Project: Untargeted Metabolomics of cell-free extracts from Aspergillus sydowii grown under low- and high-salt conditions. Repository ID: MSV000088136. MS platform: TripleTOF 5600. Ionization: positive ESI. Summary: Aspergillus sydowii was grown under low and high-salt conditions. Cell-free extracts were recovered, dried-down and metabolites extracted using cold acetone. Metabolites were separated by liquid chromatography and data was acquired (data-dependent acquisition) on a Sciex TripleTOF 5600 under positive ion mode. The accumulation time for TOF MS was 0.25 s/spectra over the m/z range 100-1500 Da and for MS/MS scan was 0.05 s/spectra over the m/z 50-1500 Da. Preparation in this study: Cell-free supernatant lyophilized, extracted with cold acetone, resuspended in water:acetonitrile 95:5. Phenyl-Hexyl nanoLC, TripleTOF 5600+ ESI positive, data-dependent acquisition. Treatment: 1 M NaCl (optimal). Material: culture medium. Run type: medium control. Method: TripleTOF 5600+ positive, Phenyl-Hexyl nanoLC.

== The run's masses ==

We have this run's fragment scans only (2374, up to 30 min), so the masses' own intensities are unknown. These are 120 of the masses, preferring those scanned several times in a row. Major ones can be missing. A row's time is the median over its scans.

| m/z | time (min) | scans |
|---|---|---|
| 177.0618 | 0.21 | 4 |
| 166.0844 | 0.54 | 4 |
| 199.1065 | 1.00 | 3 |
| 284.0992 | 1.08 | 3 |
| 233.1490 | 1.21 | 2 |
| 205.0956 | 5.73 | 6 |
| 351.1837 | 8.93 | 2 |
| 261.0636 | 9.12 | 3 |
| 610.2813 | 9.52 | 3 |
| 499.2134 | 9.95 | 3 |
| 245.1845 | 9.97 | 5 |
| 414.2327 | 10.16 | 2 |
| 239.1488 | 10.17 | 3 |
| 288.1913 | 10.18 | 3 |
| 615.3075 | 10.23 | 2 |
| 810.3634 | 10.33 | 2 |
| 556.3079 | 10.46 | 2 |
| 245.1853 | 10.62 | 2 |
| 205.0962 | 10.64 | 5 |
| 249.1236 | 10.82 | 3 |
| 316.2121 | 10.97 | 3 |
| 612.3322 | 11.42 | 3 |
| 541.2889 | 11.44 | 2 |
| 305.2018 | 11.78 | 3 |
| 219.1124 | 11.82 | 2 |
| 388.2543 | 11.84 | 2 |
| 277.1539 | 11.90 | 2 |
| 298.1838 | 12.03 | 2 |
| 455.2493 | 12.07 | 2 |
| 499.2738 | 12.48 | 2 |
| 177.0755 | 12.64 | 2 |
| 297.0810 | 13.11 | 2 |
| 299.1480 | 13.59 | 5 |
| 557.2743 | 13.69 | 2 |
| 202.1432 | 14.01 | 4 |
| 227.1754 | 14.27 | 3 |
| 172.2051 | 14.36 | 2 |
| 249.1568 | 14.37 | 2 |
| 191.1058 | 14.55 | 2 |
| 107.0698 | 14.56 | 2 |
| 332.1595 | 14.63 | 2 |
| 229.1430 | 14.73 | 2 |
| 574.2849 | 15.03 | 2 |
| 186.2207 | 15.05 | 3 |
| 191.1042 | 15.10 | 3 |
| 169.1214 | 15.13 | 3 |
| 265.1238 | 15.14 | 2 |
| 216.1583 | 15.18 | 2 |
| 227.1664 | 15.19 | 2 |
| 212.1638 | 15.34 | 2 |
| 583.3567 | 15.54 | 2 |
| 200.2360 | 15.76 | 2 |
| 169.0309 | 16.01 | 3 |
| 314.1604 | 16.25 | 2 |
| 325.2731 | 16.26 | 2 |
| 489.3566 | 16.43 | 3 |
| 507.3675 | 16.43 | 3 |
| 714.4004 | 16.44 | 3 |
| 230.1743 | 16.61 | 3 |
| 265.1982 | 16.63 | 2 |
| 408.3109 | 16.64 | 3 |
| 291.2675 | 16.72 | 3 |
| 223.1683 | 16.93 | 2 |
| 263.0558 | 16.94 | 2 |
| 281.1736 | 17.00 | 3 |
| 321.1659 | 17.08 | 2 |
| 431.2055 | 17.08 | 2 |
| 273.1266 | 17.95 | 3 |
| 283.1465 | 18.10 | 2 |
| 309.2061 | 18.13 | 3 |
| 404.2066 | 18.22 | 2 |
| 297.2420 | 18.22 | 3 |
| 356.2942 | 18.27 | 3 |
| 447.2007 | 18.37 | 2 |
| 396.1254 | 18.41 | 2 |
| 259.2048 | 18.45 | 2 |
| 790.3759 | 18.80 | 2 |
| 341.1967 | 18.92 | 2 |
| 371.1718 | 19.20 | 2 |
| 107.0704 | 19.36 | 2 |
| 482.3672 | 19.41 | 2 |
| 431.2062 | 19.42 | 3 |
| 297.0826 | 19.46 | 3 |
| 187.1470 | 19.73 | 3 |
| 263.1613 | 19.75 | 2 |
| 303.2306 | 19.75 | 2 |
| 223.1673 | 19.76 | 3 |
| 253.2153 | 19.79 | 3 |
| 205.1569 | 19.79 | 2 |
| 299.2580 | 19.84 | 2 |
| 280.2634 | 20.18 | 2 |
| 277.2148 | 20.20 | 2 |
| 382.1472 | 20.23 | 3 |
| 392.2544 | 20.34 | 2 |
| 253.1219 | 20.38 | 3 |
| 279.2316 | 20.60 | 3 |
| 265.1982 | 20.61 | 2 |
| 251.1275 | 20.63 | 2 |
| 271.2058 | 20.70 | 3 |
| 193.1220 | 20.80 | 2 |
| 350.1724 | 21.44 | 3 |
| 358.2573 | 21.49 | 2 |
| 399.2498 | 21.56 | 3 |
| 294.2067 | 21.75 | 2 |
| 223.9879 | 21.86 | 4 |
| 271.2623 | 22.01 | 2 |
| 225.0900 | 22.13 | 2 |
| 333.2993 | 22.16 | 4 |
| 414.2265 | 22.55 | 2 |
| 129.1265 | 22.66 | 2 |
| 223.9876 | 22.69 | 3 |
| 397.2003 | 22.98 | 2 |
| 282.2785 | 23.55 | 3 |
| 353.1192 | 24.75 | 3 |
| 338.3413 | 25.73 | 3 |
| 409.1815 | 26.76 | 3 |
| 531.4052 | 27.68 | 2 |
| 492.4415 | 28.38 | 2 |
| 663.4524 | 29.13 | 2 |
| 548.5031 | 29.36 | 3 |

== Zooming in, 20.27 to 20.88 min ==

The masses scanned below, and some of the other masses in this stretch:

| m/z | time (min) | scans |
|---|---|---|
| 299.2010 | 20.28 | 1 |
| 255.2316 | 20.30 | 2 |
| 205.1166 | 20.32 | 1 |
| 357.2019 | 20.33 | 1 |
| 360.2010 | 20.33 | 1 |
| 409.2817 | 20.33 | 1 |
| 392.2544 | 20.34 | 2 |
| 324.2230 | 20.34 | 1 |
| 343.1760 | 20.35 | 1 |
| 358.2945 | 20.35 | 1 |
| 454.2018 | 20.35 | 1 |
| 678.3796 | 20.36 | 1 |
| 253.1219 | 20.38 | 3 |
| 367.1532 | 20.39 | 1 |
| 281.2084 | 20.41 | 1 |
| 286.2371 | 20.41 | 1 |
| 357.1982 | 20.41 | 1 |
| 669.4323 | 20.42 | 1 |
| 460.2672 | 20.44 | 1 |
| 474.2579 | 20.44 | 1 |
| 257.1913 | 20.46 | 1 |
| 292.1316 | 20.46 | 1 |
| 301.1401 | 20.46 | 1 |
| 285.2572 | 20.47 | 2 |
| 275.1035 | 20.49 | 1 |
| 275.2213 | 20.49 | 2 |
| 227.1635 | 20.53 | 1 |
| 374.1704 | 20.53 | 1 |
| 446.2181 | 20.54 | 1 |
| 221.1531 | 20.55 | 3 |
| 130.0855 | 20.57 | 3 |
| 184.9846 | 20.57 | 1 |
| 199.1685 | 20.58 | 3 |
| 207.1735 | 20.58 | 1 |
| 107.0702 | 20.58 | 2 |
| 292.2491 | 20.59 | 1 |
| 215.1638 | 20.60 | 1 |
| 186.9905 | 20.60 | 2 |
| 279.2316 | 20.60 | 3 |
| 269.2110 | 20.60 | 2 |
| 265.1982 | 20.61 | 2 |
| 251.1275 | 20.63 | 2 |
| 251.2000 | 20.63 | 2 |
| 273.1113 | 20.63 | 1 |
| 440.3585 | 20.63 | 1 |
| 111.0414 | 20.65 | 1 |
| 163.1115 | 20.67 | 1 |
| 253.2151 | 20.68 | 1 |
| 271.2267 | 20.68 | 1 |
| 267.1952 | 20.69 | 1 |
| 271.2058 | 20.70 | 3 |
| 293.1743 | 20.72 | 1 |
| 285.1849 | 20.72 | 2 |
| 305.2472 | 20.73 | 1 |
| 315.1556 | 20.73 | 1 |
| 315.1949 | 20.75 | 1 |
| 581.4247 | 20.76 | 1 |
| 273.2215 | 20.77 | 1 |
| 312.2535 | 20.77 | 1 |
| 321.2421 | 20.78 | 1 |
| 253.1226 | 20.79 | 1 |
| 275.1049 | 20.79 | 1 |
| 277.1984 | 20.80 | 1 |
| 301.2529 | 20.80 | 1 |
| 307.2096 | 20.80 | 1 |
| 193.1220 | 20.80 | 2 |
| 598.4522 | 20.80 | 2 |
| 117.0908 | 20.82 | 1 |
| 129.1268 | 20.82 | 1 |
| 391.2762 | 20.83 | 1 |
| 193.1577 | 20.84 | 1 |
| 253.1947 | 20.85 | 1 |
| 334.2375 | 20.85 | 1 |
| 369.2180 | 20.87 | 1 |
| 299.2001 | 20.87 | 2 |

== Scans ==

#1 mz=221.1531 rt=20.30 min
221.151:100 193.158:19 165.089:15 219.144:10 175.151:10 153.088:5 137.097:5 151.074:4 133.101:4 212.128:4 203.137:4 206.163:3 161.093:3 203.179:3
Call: Likely formula C14H20O2 ([M+H]+, ion C14H21O2+). This scan alone may not settle the call.
Annotated peaks:
  133.101: C10H13+ (C4H8O2 lost)
  137.097: C9H13O+ (C5H8O lost)
  151.074: C9H11O2+ (C5H10 lost)
  165.089: C10H13O2+ (C4H8 lost)
  193.158: C13H21O+ (CO lost)
Chance of each structure for C14H20O2 [M+H]+:
  9% 2,6-Di-tert-butyl-1,4-benzoquinone, CC(C)(C)C1=CC(=O)C=C(C(C)(C)C)C1=O
  7% 3,5-Di-tert-butyl-o-benzoquinone, CC(C)(C)C1=CC(=O)C(=O)C(C(C)(C)C)=C1
  4% 2,3,5-trimethyl-6-pentylcyclohexa-2,5-diene-1,4-dione, CCCCCC1=C(C)C(=O)C(C)=C(C)C1=O
  4% CC1(C)CCCC2(C)C(=O)C(C=O)=CCC12
  3% CCCCC=C1OC(=O)C2=C1CCC(C)C2
  73% something else

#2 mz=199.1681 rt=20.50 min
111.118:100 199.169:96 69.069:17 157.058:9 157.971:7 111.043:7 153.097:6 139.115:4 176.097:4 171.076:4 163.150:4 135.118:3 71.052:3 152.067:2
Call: The ion is C12H23O2+. This scan alone may not settle the call.
Annotated peaks:
  69.069: C5H9+
  111.118: C8H15+ (C4H8O2 lost)
  199.169: C12H23O2+ (precursor)

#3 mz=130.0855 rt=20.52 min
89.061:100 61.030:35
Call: The ion is C6H12NO2+.
Annotated peaks:
  61.030: C2H5O2+ (C4H7N lost)
  89.061: C4H9O2+ (C2H3N lost)

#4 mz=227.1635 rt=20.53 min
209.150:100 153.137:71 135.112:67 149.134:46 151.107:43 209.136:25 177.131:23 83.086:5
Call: Low-mass fragments fit 149.134 C11H17+, 83.086 C6H11+.

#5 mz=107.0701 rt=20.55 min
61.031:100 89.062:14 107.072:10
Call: Likely formula C4H10O3 ([M+H]+, ion C4H11O3+). Much of the strong signal is not assigned to this ion.

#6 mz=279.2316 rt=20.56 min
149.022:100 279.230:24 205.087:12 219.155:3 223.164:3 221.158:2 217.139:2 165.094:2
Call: Tentative composition C18H31O2+. This ion alone may not settle the call. Much of the strong signal is not assigned to this ion.

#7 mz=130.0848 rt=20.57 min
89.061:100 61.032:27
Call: The ion is C6H12NO2+.
Annotated peaks:
  89.061: C4H9O2+ (C2H3N lost)

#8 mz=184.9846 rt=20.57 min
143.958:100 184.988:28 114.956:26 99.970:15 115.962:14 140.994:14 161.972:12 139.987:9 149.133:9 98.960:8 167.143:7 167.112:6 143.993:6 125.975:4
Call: Likely inorganic or metal-containing ion.

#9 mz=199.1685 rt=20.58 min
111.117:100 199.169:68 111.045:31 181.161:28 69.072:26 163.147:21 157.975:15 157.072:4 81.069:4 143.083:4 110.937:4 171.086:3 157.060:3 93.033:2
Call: The ion is C12H23O2+.
Annotated peaks:
  81.069: C6H9+
  111.117: C8H15+ (C4H8O2 lost)
  163.147: C12H19+ (2 H2O lost)
  181.161: C12H21O+ (H2O lost)
  199.169: C12H23O2+ (precursor)

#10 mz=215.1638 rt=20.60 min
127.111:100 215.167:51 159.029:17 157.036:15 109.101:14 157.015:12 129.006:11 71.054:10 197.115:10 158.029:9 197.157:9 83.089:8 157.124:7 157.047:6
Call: Tentative composition C12H23O3+.
Annotated peaks:
  109.101: C8H13+
  127.111: C8H15O+ (C4H8O2 lost)
  157.124: C9H17O2+ (C3H6O lost)
  215.167: C12H23O3+ (precursor)

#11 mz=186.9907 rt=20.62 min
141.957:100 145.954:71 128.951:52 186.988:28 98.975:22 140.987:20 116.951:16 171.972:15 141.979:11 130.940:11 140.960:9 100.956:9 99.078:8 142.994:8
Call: Likely inorganic or metal-containing ion.

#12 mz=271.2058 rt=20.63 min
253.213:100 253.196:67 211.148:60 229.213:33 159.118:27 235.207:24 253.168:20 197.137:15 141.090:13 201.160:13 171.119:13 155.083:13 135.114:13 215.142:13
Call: Tentative composition C19H27O+.

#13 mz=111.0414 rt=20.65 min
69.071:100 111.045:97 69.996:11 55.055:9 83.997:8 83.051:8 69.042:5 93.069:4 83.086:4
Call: Low-mass fragments fit 55.055 C4H7+.

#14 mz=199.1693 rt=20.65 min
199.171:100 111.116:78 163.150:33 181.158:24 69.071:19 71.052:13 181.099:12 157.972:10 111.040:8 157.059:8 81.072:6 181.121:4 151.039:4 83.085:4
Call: Likely formula C12H22O2 ([M+H]+, ion C12H23O2+).
Annotated peaks:
  69.071: C5H9+
  83.085: C6H11+
  111.116: C8H15+ (C4H8O2 lost)
  163.150: C12H19+ (2 H2O lost)
  181.158: C12H21O+ (H2O lost)
  199.171: C12H23O2+ (precursor)

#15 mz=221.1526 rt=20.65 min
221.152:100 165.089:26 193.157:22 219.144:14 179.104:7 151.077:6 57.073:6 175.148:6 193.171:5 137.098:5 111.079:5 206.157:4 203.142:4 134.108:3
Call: The ion is C14H21O2+. This scan alone may not settle the call.

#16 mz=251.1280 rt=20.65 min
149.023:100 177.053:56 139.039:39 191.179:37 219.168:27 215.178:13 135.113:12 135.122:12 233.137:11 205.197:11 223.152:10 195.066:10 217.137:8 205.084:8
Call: Likely formula C14H18O4 ([M+H]+, ion C14H19O4+).
Annotated peaks:
  139.039: C7H7O3+
  149.023: C8H5O3+
  177.053: C10H9O3+ (C4H10O lost)
  195.066: C10H11O4+ (C4H8 lost)
  205.084: C12H13O3+ (C2H6O lost)

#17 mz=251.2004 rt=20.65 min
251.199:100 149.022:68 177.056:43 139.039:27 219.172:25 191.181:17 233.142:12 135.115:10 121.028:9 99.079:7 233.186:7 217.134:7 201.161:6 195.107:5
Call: Tentative composition C16H27O2+. This ion alone may not settle the call.

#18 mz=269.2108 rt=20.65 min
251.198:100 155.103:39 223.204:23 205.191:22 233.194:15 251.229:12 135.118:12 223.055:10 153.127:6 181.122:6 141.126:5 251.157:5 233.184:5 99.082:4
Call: Neutral losses: CH2O2 to 223.204. Low-mass fragments fit 135.118 C10H15+.

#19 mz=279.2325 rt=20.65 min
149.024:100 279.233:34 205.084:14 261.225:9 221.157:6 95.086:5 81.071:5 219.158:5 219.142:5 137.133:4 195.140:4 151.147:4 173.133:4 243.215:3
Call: Tentative composition C18H31O2+. This ion alone may not settle the call. Much of the strong signal is not assigned to this ion.

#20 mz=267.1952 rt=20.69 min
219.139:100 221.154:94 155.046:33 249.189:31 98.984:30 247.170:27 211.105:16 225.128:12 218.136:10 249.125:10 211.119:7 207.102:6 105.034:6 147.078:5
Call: Tentative composition C16H27O3+.
Annotated peaks:
  105.034: C7H5O+
  219.139: C14H19O2+
  221.154: C14H21O2+ (C2H6O lost)

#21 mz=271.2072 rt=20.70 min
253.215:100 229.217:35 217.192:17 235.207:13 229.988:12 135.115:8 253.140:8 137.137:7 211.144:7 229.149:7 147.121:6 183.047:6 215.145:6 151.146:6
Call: The ion is C19H27O+. This scan alone may not settle the call.

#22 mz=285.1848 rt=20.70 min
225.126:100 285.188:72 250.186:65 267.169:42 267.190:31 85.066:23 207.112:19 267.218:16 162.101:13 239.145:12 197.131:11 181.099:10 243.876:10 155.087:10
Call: Tentative composition C19H25O2+.

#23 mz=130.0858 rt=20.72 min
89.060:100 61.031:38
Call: The ion is C6H12NO2+.
Annotated peaks:
  89.060: C4H9O2+ (C2H3N lost)

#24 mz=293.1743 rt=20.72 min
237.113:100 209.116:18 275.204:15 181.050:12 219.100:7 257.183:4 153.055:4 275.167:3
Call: Tentative composition C17H25O4+.
Annotated peaks:
  153.055: C8H9O3+
  181.050: C9H9O4+
  209.116: C12H17O3+ (C5H8O lost)
  219.100: C13H15O3+ (C4H10O lost)
  237.113: C13H17O4+ (C4H8 lost)

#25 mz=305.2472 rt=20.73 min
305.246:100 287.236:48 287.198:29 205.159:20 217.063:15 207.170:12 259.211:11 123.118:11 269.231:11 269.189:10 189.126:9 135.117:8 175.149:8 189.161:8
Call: The ion is C20H33O2+.

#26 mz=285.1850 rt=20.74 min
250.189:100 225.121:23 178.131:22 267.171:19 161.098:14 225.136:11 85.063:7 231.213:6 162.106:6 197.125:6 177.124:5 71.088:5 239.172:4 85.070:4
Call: Tentative composition C19H25O2+. This scan alone may not settle the call. Much of the strong signal is not assigned to this ion.

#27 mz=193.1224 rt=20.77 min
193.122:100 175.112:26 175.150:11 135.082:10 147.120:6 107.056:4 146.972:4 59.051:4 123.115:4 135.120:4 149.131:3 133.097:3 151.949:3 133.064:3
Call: Likely formula C12H16O2 ([M+H]+, ion C12H17O2+).
Annotated peaks:
  123.115: C9H15+ (C3H2O2 lost)
  133.064: C9H9O+ (C3H8O lost)
  135.082: C9H11O+ (C3H6O lost)
  149.131: C11H17+ (CO2 lost)
  175.112: C12H15O+ (H2O lost)
  193.122: C12H17O2+ (precursor)

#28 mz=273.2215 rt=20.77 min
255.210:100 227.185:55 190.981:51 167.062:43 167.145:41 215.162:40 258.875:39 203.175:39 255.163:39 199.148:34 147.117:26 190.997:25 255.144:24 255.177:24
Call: Tentative composition C19H29O+.

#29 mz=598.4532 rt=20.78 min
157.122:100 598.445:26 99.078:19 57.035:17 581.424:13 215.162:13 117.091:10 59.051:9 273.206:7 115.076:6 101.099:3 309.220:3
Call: Likely formula C30H60O10 ([M+NH4]+, ion C30H64NO10+).
Annotated peaks:
  57.035: C3H5O+
  59.051: C3H7O+
  115.076: C6H11O2+
  117.091: C6H13O2+
  157.122: C9H17O2+
  215.162: C12H23O3+
  273.206: C15H29O4+
  581.424: C30H61O10+ (NH3 lost)
Chance of each structure for C30H60O10 [M+NH4]+:
  8% C=CCOCC(C)OCC(C)OCC(C)OCC(C)OCC(C)OCC(C)OCC(C)OCC(C)OCC(C)O (in silico)
  8% C=CCOC(C)COC(C)COC(C)COC(C)COC(C)COC(C)COC(C)COC(C)COC(C)CO (in silico)
  84% something else

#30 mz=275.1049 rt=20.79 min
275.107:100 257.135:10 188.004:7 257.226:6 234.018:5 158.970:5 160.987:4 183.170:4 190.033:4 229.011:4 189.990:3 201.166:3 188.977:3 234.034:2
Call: The ion is C17H16NaO2+. This ion alone may not settle the call.

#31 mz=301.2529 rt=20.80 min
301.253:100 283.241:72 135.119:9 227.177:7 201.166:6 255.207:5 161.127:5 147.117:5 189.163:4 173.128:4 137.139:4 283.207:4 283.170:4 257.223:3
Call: Likely formula C21H32O ([M+H]+, ion C21H33O+).
Annotated peaks:
  147.117: C11H15+
  189.163: C14H21+
  201.166: C15H21+
  227.177: C17H23+ (C4H10O lost)
  283.241: C21H31+ (H2O lost)
  301.253: C21H33O+ (precursor)
Chance of each structure:
  19% CCC1CC2C3CCC(=O)C3(C)CCC2C2(C)CCCC=C12 as [M+H]+
  8% 5alpha-Pregn-2-en-20-one, CC(=O)C1CCC2C3CCC4CC=CCC4(C)C3CCC12C as [M+H]+
  8% CCC1CCCC2(C)C1=CCC1C3CCC(=O)C3(C)CCC12 as [M+H]+
  5% 3alpha-hydroxy-5alpha-pregnan-20-one, CC(=O)C1CCC2C3CCC4CC(O)CCC4(C)C3CCC12C as [M+H-H2O]+
  3% C=CC1CCC2(C)C(CCC3C4CCC(=O)C4(C)CCC32)C1 as [M+H]+ (in silico)
  57% something else

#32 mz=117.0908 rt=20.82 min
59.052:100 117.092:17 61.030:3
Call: The ion is C6H13O2+. Much of the strong signal is not assigned to this ion.

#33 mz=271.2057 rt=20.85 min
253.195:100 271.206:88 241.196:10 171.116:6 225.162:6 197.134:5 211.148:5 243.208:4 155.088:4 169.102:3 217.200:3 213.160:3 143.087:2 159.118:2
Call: The ion is C19H27O+.
Annotated peaks:
  171.116: C13H15+
  197.134: C15H17+ (C4H10O lost)
  211.148: C16H19+ (C3H8O lost)
  225.162: C17H21+ (C2H6O lost)
  241.196: C18H25+ (CH2O lost)
  243.208: C18H27+ (CO lost)
  253.195: C19H25+ (H2O lost)
  271.206: C19H27O+ (precursor)

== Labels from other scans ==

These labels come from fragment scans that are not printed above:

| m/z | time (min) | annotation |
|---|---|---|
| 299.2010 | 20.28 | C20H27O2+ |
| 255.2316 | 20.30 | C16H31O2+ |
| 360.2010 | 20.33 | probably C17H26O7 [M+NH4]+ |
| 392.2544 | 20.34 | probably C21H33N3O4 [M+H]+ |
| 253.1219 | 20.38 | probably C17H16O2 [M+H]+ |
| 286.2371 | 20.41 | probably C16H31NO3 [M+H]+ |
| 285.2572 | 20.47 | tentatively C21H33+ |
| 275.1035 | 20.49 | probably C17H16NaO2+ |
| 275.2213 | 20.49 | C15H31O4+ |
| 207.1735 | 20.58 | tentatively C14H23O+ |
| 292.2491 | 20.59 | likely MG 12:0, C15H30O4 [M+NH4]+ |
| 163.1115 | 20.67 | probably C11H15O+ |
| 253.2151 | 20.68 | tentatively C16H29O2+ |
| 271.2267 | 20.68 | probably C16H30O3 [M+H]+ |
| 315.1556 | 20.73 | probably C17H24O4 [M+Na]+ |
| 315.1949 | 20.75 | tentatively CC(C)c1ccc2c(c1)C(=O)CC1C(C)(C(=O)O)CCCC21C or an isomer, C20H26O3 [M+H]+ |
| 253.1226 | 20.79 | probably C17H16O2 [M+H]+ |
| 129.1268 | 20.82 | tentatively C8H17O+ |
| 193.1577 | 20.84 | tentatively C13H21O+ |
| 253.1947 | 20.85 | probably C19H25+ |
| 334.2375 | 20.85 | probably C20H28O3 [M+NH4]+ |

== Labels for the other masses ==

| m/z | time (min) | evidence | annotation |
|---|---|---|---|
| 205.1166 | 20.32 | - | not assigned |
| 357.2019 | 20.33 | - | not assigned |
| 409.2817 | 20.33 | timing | probably [M+NH4]+ of the molecule that gives 392.2544 (C21H33N3O4) |
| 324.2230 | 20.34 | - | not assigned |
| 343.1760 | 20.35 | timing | probably [M+H]+ of the molecule that gives 360.2010 (C17H26O7) |
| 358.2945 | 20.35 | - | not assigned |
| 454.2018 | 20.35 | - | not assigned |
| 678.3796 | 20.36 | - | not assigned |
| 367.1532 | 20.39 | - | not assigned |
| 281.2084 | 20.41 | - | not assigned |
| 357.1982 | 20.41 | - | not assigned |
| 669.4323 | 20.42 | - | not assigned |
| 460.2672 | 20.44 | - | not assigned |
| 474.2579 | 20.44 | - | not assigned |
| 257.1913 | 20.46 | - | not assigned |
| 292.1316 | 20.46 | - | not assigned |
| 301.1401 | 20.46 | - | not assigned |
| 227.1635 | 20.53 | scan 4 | not assigned |
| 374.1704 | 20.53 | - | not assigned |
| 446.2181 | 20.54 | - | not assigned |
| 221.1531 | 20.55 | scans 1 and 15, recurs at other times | probably C14H20O2 [M+H]+ (perhaps background, or a peak's tail) |
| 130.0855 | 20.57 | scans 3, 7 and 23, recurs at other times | C6H12NO2+ (perhaps background, or a peak's tail) |
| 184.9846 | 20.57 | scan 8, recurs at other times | probably an inorganic or metal-containing ion (perhaps background, or a peak's tail) |
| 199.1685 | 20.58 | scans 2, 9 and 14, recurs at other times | probably C12H22O2 [M+H]+ (perhaps background, or a peak's tail) |
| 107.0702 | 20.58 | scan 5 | probably C4H10O3 [M+H]+ (the spectrum may be mixed) |
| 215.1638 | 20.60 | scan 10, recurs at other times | tentatively C12H23O3+ (perhaps background, or a peak's tail) |
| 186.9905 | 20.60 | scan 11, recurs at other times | probably an inorganic or metal-containing ion (perhaps background, or a peak's tail) |
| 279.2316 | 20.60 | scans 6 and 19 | tentatively C18H31O2+ (the spectrum may be mixed) |
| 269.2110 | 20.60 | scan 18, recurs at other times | not assigned (perhaps background, or a peak's tail) |
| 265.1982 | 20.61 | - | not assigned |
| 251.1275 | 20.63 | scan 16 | probably C14H18O4 [M+H]+ |
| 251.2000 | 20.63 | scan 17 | tentatively C16H27O2+ |
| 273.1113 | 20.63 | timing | probably [M+Na]+ of the molecule that gives 251.1275 (C14H18O4) |
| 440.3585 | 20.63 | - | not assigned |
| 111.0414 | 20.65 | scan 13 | not assigned |
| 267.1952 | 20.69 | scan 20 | tentatively C16H27O3+ |
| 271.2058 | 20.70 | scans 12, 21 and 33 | tentatively C19H27O+ |
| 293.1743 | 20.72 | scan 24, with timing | probably [M+H]+ of the molecule that gives 315.1556 (C17H24O4) |
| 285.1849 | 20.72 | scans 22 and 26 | tentatively C19H25O2+ |
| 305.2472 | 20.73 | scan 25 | probably C20H33O2+ |
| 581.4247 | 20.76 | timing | probably [M+H]+ of the molecule that gives 598.4522 (C30H60O10) |
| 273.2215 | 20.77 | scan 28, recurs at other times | tentatively C19H29O+ (perhaps background, or a peak's tail) |
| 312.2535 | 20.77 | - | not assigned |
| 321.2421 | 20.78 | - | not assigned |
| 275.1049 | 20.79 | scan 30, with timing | probably [M+Na]+ of the molecule that gives 253.1226 (C17H16O2) |
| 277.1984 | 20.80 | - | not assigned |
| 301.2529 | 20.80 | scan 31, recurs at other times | probably C21H32O [M+H]+ (perhaps background, or a peak's tail) |
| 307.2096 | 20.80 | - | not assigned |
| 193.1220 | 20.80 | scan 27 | probably C12H16O2 [M+H]+ |
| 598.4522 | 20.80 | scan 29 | probably C30H60O10 [M+NH4]+ |
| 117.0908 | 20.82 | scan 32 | probably C6H13O2+ (the spectrum may be mixed) |
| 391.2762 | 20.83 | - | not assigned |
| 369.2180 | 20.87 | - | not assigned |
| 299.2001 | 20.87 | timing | probably [M+H-H2O]+ of the molecule that gives 334.2375 (C20H28O3) |

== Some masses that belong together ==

- At 20.33 min, 2 masses probably come from one molecule, C17H26O7: 360.2010 [M+NH4]+ and 343.1760 [M+H]+.
- At 20.34 min, 2 masses probably come from one molecule, C21H33N3O4: 392.2544 [M+H]+ and 409.2817 [M+NH4]+.
- At 20.63 min, 2 masses probably come from one molecule, C14H18O4: 251.1275 [M+H]+ and 273.1113 [M+Na]+.
- At 20.73 min, 2 masses probably come from one molecule, C17H24O4: 315.1556 [M+Na]+ and 293.1743 [M+H]+.
- At 20.79 min, 2 masses probably come from one molecule, C17H16O2: 253.1226 [M+H]+ and 275.1049 [M+Na]+.
- At 20.80 min, 2 masses probably come from one molecule, C30H60O10: 598.4522 [M+NH4]+ and 581.4247 [M+H]+.
- At 20.85 min, 2 masses probably come from one molecule, C20H28O3: 334.2375 [M+NH4]+ and 299.2001 [M+H-H2O]+.